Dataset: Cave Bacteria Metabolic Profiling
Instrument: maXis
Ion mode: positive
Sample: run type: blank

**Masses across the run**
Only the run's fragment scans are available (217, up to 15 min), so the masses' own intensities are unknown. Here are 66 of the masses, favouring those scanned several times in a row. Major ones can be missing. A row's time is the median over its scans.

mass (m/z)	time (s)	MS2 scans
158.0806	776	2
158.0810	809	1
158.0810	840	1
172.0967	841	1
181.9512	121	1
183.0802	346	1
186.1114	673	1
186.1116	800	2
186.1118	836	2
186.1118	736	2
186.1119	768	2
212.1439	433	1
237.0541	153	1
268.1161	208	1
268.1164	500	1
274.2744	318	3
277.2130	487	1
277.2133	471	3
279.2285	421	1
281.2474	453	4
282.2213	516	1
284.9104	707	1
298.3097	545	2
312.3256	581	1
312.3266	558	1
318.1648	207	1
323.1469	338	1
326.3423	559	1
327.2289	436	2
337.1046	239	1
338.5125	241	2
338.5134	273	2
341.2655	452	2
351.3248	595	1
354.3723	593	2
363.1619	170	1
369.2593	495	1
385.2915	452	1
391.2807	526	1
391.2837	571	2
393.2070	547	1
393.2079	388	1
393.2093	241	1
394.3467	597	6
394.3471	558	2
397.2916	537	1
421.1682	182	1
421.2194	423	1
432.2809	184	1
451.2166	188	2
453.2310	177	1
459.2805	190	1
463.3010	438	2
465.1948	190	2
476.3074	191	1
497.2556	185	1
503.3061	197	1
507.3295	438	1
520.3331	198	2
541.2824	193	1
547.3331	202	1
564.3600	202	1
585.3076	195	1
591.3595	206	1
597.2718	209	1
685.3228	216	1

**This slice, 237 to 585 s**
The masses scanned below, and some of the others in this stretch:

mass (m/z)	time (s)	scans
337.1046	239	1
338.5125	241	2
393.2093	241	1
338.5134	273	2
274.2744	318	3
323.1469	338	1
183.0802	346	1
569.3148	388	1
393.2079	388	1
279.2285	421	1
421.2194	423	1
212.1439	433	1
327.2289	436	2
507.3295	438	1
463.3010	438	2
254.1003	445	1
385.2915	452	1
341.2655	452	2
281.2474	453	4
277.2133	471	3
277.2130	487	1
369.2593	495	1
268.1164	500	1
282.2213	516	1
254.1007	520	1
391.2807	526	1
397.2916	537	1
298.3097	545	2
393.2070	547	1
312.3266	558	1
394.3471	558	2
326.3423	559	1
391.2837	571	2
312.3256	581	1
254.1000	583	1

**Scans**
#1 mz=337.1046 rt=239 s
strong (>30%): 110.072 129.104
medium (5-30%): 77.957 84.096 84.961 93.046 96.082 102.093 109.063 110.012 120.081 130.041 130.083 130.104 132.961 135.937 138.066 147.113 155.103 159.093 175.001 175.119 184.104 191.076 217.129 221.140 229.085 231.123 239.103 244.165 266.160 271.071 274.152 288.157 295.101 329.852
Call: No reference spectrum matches. No formula scored well. Small ions: 102.093 C5H12NO+, 96.082 C6H10N+.

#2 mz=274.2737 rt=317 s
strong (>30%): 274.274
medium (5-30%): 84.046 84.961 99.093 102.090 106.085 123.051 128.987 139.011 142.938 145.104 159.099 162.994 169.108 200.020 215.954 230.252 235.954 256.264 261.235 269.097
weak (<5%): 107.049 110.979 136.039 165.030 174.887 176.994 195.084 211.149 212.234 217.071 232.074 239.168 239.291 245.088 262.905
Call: Best ion formula, uncertain: C16H36NO2+.

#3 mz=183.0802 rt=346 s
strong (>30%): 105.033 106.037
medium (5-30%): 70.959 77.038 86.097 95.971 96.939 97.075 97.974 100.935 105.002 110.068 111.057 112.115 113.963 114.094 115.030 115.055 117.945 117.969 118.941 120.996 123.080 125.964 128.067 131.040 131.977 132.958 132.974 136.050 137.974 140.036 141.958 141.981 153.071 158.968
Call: Best ion formula, uncertain: C13H11O+. Some main peaks are unassigned, so the spectrum may be mixed.

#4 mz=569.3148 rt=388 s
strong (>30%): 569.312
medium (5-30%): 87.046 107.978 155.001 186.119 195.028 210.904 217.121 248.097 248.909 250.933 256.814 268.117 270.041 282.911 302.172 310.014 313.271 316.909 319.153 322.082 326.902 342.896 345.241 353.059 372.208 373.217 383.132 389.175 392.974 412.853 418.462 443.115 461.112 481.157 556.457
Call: Best ion formula, uncertain: C26H50O11P+. This scan alone may not settle the call. Some main peaks are unassigned, so the spectrum may be mixed.

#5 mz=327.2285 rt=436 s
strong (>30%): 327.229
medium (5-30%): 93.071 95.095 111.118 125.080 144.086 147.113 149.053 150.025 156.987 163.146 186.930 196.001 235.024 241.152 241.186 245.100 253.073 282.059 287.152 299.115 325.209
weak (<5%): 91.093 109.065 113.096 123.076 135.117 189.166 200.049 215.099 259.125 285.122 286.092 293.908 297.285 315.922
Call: Best ion formula, uncertain: C22H31O2+. This scan alone may not settle the call.

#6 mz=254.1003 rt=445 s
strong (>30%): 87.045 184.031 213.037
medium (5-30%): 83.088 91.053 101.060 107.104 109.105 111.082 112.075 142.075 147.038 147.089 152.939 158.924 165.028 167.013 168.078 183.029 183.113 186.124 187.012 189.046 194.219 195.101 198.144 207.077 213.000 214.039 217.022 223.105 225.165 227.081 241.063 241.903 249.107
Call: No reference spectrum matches. No formula scored well. Small ions: 111.082 C7H11O+, 87.045 C4H7O2+.

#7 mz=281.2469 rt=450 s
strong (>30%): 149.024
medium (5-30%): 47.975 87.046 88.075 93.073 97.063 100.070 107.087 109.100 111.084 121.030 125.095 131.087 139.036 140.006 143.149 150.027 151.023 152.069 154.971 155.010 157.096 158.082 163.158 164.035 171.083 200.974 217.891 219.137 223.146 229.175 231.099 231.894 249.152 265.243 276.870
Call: Best ion formula, uncertain: C18H33O2+. This scan alone may not settle the call. Some main peaks are unassigned, so the spectrum may be mixed.

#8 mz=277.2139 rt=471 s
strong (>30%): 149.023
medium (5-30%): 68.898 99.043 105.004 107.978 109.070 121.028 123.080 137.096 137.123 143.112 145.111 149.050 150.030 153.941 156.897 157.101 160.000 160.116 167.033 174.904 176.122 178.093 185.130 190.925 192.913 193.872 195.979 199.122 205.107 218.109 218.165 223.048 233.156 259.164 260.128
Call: Best ion formula, uncertain: C18H29O2+. This scan alone may not settle the call. Some main peaks are unassigned, so the spectrum may be mixed.

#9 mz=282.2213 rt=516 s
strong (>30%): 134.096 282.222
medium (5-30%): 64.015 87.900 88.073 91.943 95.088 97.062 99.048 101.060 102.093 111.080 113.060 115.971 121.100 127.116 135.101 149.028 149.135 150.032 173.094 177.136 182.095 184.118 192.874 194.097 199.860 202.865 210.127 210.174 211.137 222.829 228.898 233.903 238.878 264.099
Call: Best ion formula, uncertain: C20H28N+. Some main peaks are unassigned, so the spectrum may be mixed.

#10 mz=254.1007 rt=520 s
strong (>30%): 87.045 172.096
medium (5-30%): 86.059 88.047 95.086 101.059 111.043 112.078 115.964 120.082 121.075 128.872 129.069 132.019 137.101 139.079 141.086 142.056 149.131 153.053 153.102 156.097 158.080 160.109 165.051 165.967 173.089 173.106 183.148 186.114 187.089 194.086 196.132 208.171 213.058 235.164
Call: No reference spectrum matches. Tentative formulas, best first: C12H16NO5+, score 0.29. Small ions: 112.078 C6H10NO+, 87.045 C4H7O2+, 86.059 C4H8NO+.

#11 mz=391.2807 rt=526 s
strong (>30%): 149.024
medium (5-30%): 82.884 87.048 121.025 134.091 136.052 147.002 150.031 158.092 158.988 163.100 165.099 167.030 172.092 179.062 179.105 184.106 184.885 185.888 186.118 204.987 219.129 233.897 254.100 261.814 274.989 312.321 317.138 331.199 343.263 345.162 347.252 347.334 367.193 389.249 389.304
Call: Best ion formula, uncertain: C24H39O4+. This scan alone may not settle the call. Some main peaks are unassigned, so the spectrum may be mixed.

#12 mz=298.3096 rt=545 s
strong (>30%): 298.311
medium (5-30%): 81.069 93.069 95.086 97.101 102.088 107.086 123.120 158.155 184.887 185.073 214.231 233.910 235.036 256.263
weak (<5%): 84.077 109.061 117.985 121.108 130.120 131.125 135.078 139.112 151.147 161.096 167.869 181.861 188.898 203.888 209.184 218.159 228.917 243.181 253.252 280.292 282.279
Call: Best ion formula, uncertain: C19H40NO+. This scan alone may not settle the call.

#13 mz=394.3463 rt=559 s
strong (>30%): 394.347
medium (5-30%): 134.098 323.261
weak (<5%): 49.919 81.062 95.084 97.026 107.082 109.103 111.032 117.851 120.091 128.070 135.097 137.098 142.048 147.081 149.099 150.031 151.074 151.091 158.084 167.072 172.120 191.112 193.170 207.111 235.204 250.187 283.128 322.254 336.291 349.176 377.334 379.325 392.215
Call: Likely DODPA, CC(C)(C)CC(C)(C)c1ccc(Nc2ccc(C(C)(C)CC(C)(C)C)cc2)cc1 (C28H43N, [M+H]+).

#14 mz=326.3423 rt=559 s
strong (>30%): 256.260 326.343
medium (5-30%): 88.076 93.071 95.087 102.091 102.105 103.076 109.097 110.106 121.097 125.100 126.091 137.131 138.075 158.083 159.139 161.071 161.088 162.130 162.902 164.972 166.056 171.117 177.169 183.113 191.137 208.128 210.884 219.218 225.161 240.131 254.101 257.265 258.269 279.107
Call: Best ion formula, uncertain: C21H44NO+. This scan alone may not settle the call. Some main peaks are unassigned, so the spectrum may be mixed.

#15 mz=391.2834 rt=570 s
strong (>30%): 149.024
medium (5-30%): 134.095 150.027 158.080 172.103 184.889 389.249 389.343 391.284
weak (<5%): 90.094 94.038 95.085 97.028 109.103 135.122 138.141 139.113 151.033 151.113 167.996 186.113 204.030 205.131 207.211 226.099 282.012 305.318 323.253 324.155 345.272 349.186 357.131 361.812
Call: Best ion formula, uncertain: C24H39O4+. Confidence 0.87. Likely class: Benzene and substituted derivatives.
Fragment ions: 391.284 precursor; 149.024 C8H5O3+; 139.113 C9H15O+; 109.103 C8H13+; 97.028 C5H5O2+

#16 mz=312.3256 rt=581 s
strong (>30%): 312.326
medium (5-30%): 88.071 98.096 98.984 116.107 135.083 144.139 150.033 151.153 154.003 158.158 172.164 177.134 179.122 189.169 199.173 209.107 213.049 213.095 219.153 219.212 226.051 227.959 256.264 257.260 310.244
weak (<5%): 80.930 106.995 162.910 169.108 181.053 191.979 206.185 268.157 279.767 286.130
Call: Best ion formula, uncertain: C20H42NO+. This scan alone may not settle the call.

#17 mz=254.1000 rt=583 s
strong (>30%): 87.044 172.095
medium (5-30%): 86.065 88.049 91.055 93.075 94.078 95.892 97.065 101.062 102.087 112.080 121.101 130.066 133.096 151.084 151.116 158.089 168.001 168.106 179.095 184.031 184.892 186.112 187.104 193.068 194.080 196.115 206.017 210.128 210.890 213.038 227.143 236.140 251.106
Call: Best ion formula, uncertain: C10H17NNaO5+. Confidence 0.58.
Fragment ions: 194.080 C8H13NNaO3+ loss of C2H4O2; 130.066 C9H8N+; 121.101 C9H13+; 97.065 C6H9O+; 91.055 C7H7+; 87.044 C4H7O2+
Chance of each structure for C10H17NO5 [M+Na]+: 0.38 2-[acetyl(2-acetyloxyethyl)amino]ethyl acetate, CC(=O)OCCN(CCOC(C)=O)C(C)=O; 0.62 not listed

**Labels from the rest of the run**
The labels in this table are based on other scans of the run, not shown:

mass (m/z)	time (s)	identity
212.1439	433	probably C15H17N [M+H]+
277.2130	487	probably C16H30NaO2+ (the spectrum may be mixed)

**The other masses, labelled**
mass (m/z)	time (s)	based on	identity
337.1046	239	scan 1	not assigned
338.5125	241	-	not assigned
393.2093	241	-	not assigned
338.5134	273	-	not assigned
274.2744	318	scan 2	tentatively C16H36NO2+
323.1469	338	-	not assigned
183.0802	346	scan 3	tentatively C13H11O+ (the spectrum may be mixed)
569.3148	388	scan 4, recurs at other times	tentatively C26H50O11P+ (the spectrum may be mixed) (perhaps background, or a peak's tail)
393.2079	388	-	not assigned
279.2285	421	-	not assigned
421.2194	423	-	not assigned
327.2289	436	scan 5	tentatively C22H31O2+
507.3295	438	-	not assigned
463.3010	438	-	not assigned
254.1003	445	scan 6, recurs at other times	not assigned (perhaps background, or a peak's tail)
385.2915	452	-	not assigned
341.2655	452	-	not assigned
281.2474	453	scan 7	tentatively C18H33O2+ (the spectrum may be mixed)
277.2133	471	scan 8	tentatively C18H29O2+ (the spectrum may be mixed)
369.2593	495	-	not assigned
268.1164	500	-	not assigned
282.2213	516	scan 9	tentatively C20H28N+ (the spectrum may be mixed)
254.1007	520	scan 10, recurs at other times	not assigned (perhaps background, or a peak's tail)
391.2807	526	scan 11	tentatively C24H39O4+ (the spectrum may be mixed)
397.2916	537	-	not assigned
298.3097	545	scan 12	tentatively C19H40NO+
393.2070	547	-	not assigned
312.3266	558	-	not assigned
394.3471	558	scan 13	likely DODPA, C28H43N [M+H]+, usually a lab contaminant
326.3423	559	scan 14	tentatively C21H44NO+ (the spectrum may be mixed)
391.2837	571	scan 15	tentatively C24H39O4+
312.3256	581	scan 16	tentatively C20H42NO+
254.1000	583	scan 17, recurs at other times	tentatively C10H17NNaO5+ (perhaps background, or a peak's tail)